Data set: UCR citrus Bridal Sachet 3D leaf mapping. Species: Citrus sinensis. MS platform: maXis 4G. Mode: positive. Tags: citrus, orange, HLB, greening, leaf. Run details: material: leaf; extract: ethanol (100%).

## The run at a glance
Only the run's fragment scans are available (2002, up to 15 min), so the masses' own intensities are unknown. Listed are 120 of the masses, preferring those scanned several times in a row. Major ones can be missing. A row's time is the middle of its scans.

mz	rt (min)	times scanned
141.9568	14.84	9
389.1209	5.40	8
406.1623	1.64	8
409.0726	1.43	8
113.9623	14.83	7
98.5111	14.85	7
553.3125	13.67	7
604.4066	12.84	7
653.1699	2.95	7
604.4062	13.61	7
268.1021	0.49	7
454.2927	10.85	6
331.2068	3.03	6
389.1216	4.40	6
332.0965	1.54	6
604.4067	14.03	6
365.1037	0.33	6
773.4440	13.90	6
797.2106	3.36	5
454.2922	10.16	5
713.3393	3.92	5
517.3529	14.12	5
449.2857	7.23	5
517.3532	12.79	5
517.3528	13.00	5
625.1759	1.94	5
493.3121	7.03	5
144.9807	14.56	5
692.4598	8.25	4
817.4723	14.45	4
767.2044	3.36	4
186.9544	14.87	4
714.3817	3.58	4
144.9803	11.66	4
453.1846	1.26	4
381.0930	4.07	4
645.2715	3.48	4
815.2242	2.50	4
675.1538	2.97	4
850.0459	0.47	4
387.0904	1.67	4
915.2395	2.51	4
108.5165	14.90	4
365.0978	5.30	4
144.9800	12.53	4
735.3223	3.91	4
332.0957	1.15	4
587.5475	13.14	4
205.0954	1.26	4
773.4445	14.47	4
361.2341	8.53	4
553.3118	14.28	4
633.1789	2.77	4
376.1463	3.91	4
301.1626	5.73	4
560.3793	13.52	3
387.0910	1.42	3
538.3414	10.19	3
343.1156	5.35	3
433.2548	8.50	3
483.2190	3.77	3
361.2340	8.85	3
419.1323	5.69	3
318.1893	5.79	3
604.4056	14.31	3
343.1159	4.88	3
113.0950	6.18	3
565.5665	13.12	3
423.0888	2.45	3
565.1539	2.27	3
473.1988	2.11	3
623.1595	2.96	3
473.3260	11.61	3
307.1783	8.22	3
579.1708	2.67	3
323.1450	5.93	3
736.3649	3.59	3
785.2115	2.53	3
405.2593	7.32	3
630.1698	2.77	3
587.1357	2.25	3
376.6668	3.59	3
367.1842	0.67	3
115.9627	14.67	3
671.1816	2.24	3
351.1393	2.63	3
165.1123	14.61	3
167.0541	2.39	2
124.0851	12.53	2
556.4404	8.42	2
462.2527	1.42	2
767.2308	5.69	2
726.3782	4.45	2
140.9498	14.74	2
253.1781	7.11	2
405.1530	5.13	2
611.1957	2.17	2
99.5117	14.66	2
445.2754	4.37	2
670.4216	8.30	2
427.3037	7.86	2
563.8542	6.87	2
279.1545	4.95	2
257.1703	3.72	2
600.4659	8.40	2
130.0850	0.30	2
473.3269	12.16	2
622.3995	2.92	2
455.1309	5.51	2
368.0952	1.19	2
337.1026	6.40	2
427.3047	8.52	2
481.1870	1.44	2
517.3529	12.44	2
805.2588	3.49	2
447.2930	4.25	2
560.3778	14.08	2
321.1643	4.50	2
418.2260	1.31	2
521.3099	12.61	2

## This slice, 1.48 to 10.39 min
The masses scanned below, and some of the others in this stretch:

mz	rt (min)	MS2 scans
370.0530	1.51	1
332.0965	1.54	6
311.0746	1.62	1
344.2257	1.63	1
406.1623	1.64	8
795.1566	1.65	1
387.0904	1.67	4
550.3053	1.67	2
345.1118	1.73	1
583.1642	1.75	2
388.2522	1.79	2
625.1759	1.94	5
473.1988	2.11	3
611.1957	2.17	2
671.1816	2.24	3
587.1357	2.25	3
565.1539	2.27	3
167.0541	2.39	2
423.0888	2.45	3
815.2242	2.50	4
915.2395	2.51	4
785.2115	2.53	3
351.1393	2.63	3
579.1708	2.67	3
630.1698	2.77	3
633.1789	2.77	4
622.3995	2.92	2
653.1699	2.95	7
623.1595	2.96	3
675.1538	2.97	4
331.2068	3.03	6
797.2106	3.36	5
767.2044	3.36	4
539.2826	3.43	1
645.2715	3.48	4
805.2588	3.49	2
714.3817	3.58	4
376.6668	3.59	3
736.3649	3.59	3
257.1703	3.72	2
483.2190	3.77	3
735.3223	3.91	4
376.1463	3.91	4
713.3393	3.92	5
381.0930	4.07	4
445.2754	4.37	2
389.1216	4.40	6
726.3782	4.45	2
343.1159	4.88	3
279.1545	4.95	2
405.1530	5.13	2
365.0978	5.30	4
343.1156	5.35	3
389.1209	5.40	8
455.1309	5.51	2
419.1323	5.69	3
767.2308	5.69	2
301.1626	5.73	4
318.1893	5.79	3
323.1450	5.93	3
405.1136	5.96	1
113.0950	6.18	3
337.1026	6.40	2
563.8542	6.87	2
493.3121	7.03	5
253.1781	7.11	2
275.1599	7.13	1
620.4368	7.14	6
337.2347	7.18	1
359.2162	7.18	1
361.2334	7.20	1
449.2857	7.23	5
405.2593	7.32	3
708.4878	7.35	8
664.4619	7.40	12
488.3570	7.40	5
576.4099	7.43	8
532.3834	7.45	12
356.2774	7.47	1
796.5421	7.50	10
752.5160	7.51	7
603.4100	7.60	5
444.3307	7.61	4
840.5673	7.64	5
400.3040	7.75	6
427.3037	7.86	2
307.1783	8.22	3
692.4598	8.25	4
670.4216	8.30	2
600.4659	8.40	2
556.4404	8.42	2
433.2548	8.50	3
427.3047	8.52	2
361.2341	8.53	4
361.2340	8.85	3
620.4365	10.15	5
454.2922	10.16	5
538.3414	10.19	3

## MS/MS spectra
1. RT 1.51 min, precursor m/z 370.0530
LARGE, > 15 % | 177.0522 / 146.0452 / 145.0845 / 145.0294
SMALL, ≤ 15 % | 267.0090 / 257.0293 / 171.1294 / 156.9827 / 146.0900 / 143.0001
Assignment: Tentative composition C13H17KNO9+. Another ion of the same compound would help confirm this.

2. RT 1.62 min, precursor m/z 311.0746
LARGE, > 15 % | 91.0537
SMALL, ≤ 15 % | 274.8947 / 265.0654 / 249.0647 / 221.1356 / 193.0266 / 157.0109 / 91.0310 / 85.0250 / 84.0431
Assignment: C14H15O8+; most likely C14H14O8 as [M+H]+. No structure assigned. A better scan would help confirm this.

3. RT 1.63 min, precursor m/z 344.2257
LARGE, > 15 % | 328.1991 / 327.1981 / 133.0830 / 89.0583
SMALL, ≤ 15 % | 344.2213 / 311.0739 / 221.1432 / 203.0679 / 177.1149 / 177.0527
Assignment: Mass differences fit NH3 to 327.1981. Likely heptaethylene glycol, OCCOCCOCCOCCOCCOCCOCCO (C14H30O8, [M+NH4]+). Likely class: Organooxygen compounds. A better scan would help confirm this.
Ranked candidates for C14H30O8 [M+NH4]+:
heptaethylene glycol, OCCOCCOCCOCCOCCOCCOCCO 0.89
not listed 0.11

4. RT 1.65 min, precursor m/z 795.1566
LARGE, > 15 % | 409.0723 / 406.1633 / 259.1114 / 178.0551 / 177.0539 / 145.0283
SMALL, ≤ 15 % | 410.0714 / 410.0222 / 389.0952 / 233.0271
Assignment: Likely O-Feruloylgalactaric acid, COc1cc(C=CC(=O)OC(C(=O)O)C(O)C(O)C(O)C(=O)O)ccc1O (C16H18O11, [2M+Na]+). Likely class: Organooxygen compounds. Another ion of the same compound would help confirm this.

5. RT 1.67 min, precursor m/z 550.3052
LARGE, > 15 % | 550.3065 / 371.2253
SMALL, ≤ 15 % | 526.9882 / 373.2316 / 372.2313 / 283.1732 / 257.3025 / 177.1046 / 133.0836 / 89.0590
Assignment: C22H48NO14+; most likely C22H44O14 as [M+NH4]+. No structure assigned. Likely class: Organooxygen compounds. A better scan would help confirm this.
Ranked candidates for C22H44O14 [M+NH4]+:
OCCOCCOCCOCCOCCOCCOCCOCCOC1OC(CO)C(O)C(O)C1O (in silico) 0.16
not listed 0.84

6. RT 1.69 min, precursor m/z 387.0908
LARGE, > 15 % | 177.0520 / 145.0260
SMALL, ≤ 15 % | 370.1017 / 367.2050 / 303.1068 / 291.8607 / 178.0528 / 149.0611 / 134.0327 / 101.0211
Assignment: Appears at about the same time as scan 4, and the two masses fit one molecule, C16H18O11, as [2M+Na]+ there and [M+H]+ here. So this ion is probably C16H19O11+.

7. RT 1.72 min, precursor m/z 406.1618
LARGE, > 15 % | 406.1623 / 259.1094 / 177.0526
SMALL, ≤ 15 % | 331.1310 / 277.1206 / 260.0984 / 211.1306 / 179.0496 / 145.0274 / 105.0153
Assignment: Mass differences fit C2H5NO2 to 331.1310. Tentative composition C24H24NO5+. A better scan would help confirm this.

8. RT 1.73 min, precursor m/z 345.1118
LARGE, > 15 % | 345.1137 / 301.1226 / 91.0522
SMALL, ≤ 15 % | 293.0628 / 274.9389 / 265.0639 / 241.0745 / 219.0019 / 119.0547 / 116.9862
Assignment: Mass differences fit CO2 to 301.1226. Tentative composition C13H22NaO9+. Another ion of the same compound would help confirm this.

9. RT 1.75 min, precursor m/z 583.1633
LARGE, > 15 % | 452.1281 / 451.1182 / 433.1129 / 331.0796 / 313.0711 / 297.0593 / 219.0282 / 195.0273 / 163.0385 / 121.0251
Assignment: Mass differences fit C5H8O4 to 451.1182. Tentative composition C26H31O15+.

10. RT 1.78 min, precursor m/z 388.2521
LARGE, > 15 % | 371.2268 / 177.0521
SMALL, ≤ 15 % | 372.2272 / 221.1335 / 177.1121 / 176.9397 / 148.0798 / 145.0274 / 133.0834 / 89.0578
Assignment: Mass differences fit NH3 to 371.2268. Likely Octaethylene glycol, OCCOCCOCCOCCOCCOCCOCCOCCO (C16H34O9, [M+NH4]+). Likely class: Organooxygen compounds. A better scan would help confirm this.
Ranked candidates for C16H34O9 [M+NH4]+:
Octaethylene glycol, OCCOCCOCCOCCOCCOCCOCCOCCO 0.85
not listed 0.15

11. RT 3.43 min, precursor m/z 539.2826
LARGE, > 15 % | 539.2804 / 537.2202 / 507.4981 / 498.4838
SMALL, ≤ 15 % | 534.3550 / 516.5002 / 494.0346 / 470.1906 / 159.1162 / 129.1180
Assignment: Low-mass fragments fit 159.1162 C12H15+. No confident formula. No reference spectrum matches.

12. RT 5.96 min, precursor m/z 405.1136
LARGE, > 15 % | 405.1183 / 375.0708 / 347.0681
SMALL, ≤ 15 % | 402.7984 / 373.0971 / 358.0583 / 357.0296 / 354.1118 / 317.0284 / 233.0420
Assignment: The ion is C20H21O9+. A better scan would help confirm this.

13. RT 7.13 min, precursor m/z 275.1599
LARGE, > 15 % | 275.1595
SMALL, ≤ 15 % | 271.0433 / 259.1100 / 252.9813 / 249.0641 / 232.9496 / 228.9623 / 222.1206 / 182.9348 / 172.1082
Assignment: The ion is C15H24NaO3+. Another ion of the same compound would help confirm this.

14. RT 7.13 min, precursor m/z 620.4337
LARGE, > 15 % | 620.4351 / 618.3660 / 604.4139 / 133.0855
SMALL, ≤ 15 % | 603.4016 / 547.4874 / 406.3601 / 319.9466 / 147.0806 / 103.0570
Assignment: Mass differences fit NH3 to 603.4016. Tentative composition C32H62NO10+. A better scan would help confirm this.

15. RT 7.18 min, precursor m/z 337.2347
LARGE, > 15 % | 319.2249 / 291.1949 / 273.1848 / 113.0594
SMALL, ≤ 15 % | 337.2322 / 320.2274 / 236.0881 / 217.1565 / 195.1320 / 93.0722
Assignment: Mass differences fit H2O to 319.2249. Tentative composition C20H33O4+.

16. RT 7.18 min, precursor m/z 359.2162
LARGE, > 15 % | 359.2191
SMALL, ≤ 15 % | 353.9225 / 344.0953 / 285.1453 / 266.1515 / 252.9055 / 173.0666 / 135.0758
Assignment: Tentative composition C20H32NaO4+. A better scan would help confirm this.

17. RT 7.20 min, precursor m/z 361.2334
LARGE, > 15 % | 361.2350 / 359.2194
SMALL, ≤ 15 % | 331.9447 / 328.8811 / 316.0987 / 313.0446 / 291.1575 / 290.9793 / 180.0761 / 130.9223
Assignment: Tentative composition C20H34NaO4+. A better scan would help confirm this.

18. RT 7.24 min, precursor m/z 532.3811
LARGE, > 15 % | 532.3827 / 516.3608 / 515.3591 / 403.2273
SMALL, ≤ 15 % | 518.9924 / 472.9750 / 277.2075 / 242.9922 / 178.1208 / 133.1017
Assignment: [M+NH4]+ of C28H50O8; best candidate, uncertain: CC(C)(C)CC(C)(C)c1ccc(OCCOCCOCCOCCOCCOCCOCCO)cc1. A better scan would help confirm this.
Ranked candidates for C28H50O8 [M+NH4]+:
CC(C)(C)CC(C)(C)c1ccc(OCCOCCOCCOCCOCCOCCOCCO)cc1 0.58
CCCCCC(C)(C)c1ccc(OCCOCCOCCOCCOCCOCCOCCO)cc1 0.03
not listed 0.39

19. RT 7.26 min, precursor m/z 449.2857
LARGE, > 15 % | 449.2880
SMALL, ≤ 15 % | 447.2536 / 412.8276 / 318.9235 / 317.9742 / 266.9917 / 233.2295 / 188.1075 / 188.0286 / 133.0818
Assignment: The ion is C24H42NaO6+. Another ion of the same compound would help confirm this.

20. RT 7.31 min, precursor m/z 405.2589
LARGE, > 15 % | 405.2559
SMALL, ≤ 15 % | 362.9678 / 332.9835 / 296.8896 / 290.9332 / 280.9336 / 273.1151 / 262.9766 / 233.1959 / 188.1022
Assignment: Tentative composition C22H38NaO5+. Another ion of the same compound would help confirm this.

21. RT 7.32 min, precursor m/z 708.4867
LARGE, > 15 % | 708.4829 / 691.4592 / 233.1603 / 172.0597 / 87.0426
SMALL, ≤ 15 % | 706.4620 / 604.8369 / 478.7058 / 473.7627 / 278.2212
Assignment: Mass differences fit NH3 to 691.4592. The ion is C36H70NO12+. A better scan would help confirm this.

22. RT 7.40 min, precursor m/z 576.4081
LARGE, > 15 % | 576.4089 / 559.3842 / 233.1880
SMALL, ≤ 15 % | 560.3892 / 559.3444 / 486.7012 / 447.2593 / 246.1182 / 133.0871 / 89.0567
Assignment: The ion is C30H58NO9+. A better scan would help confirm this.

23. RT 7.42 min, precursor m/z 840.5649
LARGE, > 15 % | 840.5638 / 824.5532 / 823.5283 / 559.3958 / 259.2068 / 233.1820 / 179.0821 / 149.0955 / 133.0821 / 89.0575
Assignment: The ion is C42H82NO15+. A better scan would help confirm this.

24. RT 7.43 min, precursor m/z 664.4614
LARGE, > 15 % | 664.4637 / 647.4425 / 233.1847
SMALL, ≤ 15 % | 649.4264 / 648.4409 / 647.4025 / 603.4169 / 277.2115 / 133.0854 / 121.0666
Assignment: Tentative composition C34H66NO11+. A better scan would help confirm this.

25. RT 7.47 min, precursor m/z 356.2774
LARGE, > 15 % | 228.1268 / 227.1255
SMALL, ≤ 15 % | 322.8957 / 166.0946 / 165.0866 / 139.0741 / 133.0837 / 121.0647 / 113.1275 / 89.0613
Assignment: [M+NH4]+ of C20H34O4; best candidate, uncertain: CC(C)(C)CC(C)(C)c1ccc(OCCOCCOCCO)cc1. A better scan would help confirm this.
Ranked candidates for C20H34O4 [M+NH4]+:
CC(C)(C)CC(C)(C)c1ccc(OCCOCCOCCO)cc1 0.58
CCCCCC(C)(C)c1ccc(OCCOCCOCCO)cc1 0.03
not listed 0.39

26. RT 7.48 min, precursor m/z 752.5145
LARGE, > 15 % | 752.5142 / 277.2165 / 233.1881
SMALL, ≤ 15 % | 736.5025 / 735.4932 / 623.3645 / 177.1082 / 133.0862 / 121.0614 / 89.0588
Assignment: Tentative composition C38H74NO13+.
Ranked candidates for C38H70O13 [M+NH4]+:
CCCCCCCCc1ccc(OCCOCCOCCOCCOCCOCCOCCOCCOCCOCCOCCOCCO)cc1 0.07
CC(C)(C)CC(C)(C)c1ccc(OCCOCCOCCOCCOCCOCCOCCOCCOCCOCCOCCOCCO)cc1 0.04
not listed 0.89

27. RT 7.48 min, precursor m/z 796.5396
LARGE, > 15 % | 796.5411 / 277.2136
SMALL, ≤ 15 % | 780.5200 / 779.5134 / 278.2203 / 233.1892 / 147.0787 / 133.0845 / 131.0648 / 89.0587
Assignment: Mass differences fit NH3 to 779.5134. Tentatively Triton X-100.13, CC(C)(C)CC(C)(C)c1ccc(OCCOCCOCCOCCOCCOCCOCCOCCOCCOCCOCCOCCOCCO)cc1 or a related isomer (C40H74O14, [M+NH4]+). A better scan would help confirm this.
Ranked candidates for C40H74O14 [M+NH4]+:
Triton X-100.13, CC(C)(C)CC(C)(C)c1ccc(OCCOCCOCCOCCOCCOCCOCCOCCOCCOCCOCCOCCOCCO)cc1 0.30
CCCCCCCCc1ccc(OCCOCCOCCOCCOCCOCCOCCOCCOCCOCCOCCOCCOCCO)cc1 0.12
not listed 0.58

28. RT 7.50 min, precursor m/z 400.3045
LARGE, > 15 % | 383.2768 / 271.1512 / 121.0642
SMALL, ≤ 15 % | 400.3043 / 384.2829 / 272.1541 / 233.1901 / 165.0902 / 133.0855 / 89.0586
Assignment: Mass differences fit NH3 to 383.2768. [M+NH4]+ of C22H38O5; best candidate, uncertain: Triton X-45(n=4), CC(C)(C)CC(C)(C)c1ccc(OCCOCCOCCOCCO)cc1.
Ranked candidates for C22H38O5 [M+NH4]+:
Triton X-45(n=4), CC(C)(C)CC(C)(C)c1ccc(OCCOCCOCCOCCO)cc1 0.68
CCCCCC(C)(C)c1ccc(OCCOCCOCCOCCO)cc1 0.03
not listed 0.29

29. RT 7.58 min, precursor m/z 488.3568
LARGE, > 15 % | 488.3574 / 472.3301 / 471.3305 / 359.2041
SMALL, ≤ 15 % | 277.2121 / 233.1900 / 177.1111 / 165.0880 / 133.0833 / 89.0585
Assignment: Mass differences fit NH3 to 471.3305. Likely CC(C)(C)CC(C)(C)c1ccc(OCCOCCOCCOCCOCCOCCO)cc1 (C26H46O7, [M+NH4]+). Likely class: Benzene and substituted derivatives.
Ranked candidates for C26H46O7 [M+NH4]+:
CC(C)(C)CC(C)(C)c1ccc(OCCOCCOCCOCCOCCOCCO)cc1 0.77
not listed 0.23

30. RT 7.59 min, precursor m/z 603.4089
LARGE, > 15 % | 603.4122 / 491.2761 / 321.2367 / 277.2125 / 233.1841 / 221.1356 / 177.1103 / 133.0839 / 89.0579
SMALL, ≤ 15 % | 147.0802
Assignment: C32H59O10+; most likely C32H58O10 as [M+H]+. No structure assigned. A better scan would help confirm this.
Ranked candidates for C32H58O10 [M+H]+:
Igepal CA, CC(C)(C)CC(C)(C)c1ccc(OCCOCCOCCOCCOCCOCCOCCOCCOCCO)cc1 0.21
not listed 0.79

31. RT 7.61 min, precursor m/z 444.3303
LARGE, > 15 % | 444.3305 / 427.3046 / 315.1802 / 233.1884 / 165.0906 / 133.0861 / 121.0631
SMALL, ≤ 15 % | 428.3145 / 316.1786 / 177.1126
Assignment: Mass differences fit NH3 to 427.3046. Likely CC(C)(C)CC(C)(C)c1ccc(OCCOCCOCCOCCOCCO)cc1 (C24H42O6, [M+NH4]+). Likely class: Benzene and substituted derivatives.
Ranked candidates for C24H42O6 [M+NH4]+:
CC(C)(C)CC(C)(C)c1ccc(OCCOCCOCCOCCOCCO)cc1 0.73
CCCCCC(C)(C)c1ccc(OCCOCCOCCOCCOCCO)cc1 0.05
not listed 0.22

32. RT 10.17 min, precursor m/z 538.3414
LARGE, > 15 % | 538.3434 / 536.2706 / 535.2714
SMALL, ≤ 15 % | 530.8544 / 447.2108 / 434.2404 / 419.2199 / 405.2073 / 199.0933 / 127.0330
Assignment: Likely siloxane background ion. A better scan would help confirm this.

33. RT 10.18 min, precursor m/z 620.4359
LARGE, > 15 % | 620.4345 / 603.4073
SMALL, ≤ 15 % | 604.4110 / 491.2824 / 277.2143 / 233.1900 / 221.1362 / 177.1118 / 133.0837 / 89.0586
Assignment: Mass differences fit NH3 to 603.4073. [M+NH4]+ of C32H58O10; best candidate, uncertain: Igepal CA, CC(C)(C)CC(C)(C)c1ccc(OCCOCCOCCOCCOCCOCCOCCOCCOCCO)cc1. Likely class: Benzene and substituted derivatives.
Ranked candidates for C32H58O10 [M+NH4]+:
Igepal CA, CC(C)(C)CC(C)(C)c1ccc(OCCOCCOCCOCCOCCOCCOCCOCCOCCO)cc1 0.59
CCCCCCCCc1ccc(OCCOCCOCCOCCOCCOCCOCCOCCOCCO)cc1 0.13
not listed 0.28

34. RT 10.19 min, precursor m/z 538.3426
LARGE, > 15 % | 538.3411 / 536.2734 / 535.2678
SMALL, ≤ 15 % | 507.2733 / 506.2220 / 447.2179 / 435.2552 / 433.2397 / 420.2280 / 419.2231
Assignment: Likely siloxane background ion. A better scan would help confirm this.

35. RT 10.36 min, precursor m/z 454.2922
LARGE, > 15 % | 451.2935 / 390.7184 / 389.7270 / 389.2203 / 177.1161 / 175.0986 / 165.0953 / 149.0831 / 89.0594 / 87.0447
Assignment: Low-mass fragments fit 89.0594 C4H9O2+, 87.0447 C4H7O2+. No confident formula. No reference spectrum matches.

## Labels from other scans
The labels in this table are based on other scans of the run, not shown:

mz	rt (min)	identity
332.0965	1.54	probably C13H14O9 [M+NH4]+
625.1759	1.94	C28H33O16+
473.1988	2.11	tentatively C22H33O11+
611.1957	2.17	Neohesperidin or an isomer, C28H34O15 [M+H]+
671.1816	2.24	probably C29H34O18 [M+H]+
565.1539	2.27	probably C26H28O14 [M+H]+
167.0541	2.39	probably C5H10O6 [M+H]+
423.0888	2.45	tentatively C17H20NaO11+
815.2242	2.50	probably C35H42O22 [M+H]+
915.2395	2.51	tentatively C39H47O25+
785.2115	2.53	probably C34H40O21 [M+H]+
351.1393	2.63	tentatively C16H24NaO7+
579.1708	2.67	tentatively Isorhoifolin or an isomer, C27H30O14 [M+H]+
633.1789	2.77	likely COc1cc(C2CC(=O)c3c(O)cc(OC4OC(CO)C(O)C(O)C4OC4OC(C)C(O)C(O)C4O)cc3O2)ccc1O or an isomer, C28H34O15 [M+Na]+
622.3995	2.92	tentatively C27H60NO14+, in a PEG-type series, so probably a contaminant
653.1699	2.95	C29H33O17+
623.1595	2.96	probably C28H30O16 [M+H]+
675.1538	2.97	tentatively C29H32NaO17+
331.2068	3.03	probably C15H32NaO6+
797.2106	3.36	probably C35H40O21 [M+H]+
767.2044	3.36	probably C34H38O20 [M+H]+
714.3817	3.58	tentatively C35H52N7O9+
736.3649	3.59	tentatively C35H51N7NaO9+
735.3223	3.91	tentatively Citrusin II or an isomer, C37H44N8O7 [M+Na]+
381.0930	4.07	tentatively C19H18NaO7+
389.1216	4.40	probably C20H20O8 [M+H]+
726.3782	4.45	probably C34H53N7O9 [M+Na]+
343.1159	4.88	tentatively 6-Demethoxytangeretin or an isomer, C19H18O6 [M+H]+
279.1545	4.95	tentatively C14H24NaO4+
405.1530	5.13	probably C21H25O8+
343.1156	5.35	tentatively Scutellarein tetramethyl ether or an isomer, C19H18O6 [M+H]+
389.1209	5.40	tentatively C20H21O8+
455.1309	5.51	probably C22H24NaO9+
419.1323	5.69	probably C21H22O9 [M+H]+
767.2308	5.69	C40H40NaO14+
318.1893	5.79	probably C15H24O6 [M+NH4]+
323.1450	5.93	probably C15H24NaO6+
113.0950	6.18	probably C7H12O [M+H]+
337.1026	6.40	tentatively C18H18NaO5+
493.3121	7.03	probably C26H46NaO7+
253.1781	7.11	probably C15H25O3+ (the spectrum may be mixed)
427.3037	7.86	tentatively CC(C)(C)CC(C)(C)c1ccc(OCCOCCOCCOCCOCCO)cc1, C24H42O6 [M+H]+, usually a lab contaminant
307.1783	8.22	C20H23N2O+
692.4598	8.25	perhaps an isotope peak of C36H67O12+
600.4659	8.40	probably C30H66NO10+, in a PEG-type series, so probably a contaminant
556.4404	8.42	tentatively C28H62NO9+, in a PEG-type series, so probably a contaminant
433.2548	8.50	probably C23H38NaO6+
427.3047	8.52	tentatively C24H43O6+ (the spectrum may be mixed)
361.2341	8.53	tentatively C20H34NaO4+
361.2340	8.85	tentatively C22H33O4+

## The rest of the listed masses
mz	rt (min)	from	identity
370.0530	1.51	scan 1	tentatively C13H17KNO9+
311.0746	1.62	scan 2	probably C14H14O8 [M+H]+
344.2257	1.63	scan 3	likely heptaethylene glycol, C14H30O8 [M+NH4]+, usually a lab contaminant
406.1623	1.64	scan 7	tentatively C24H24NO5+
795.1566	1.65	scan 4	likely O-Feruloylgalactaric acid, C16H18O11 [2M+Na]+
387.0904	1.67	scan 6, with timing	probably [M+H]+ of the molecule that gives 795.1566 (likely O-Feruloylgalactaric acid)
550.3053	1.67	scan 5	probably C22H44O14 [M+NH4]+
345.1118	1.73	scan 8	tentatively C13H22NaO9+
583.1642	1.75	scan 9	tentatively C26H31O15+
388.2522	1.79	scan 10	likely Octaethylene glycol, C16H34O9 [M+NH4]+, usually a lab contaminant
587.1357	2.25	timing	probably [M+Na]+ of the molecule that gives 565.1539 (C26H28O14)
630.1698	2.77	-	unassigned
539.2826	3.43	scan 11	unassigned
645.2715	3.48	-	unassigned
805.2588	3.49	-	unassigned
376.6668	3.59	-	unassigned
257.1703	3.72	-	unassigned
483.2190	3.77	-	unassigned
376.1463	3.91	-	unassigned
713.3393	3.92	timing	probably [M+H]+ of the molecule that gives 735.3223 (tentatively Citrusin II or an isomer)
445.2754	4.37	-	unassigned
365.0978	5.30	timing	probably [M+Na]+ of the molecule that gives 343.1156 (tentatively Scutellarein tetramethyl ether or an isomer)
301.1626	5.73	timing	probably [M+H]+ of the molecule that gives 318.1893 (C15H24O6)
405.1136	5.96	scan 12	probably C20H21O9+
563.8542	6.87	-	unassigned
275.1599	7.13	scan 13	probably C15H24NaO3+
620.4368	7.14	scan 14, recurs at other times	tentatively C32H62NO10+ (perhaps background, or a peak's tail)
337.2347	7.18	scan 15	tentatively C20H33O4+
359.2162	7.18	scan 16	tentatively C20H32NaO4+
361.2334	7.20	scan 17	tentatively C20H34NaO4+
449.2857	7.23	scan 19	probably C24H42NaO6+
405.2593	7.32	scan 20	tentatively C22H38NaO5+
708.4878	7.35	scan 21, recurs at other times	probably C36H70NO12+ (perhaps background, or a peak's tail)
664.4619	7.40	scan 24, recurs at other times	tentatively C34H66NO11+ (perhaps background, or a peak's tail)
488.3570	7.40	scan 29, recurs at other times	likely CC(C)(C)CC(C)(C)c1ccc(OCCOCCOCCOCCOCCOCCO)cc1, C26H46O7 [M+NH4]+, usually a lab contaminant (perhaps background, or a peak's tail)
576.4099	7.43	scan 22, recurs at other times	probably C30H58NO9+ (perhaps background, or a peak's tail)
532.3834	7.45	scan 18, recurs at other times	tentatively CC(C)(C)CC(C)(C)c1ccc(OCCOCCOCCOCCOCCOCCOCCO)cc1, C28H50O8 [M+NH4]+, usually a lab contaminant (perhaps background, or a peak's tail)
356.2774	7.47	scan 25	tentatively CC(C)(C)CC(C)(C)c1ccc(OCCOCCOCCO)cc1, C20H34O4 [M+NH4]+, usually a lab contaminant
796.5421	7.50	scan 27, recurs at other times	tentatively Triton X-100.13 or an isomer, C40H74O14 [M+NH4]+, usually a lab contaminant (perhaps background, or a peak's tail)
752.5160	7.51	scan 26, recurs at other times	tentatively C38H74NO13+ (perhaps background, or a peak's tail)
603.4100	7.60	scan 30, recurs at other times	probably C32H58O10 [M+H]+ (perhaps background, or a peak's tail)
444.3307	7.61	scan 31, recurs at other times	likely CC(C)(C)CC(C)(C)c1ccc(OCCOCCOCCOCCOCCO)cc1, C24H42O6 [M+NH4]+, usually a lab contaminant (perhaps background, or a peak's tail)
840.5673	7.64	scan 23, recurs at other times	probably C42H82NO15+ (perhaps background, or a peak's tail)
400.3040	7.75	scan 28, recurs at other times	tentatively Triton X-45(n=4), C22H38O5 [M+NH4]+, usually a lab contaminant (perhaps background, or a peak's tail)
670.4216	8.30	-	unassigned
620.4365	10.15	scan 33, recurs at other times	tentatively Igepal CA, C32H58O10 [M+NH4]+, usually a lab contaminant (perhaps background, or a peak's tail)
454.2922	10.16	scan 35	unassigned
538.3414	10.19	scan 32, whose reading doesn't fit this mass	unassigned

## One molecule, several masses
- At 1.65 min, 2 masses probably come from one molecule, likely O-Feruloylgalactaric acid (C16H18O11): 795.1566 [2M+Na]+ and 387.0904 [M+H]+.
- At 2.27 min, 2 masses probably come from one molecule, C26H28O14: 565.1539 [M+H]+ and 587.1357 [M+Na]+.
- At 3.91 min, 2 masses probably come from one molecule, tentatively Citrusin II or an isomer (C37H44N8O7): 735.3223 [M+Na]+ and 713.3393 [M+H]+.
- At 5.35 min, 2 masses probably come from one molecule, tentatively Scutellarein tetramethyl ether or an isomer (C19H18O6): 343.1156 [M+H]+ and 365.0978 [M+Na]+.
- At 5.79 min, 2 masses probably come from one molecule, C15H24O6: 318.1893 [M+NH4]+ and 301.1626 [M+H]+.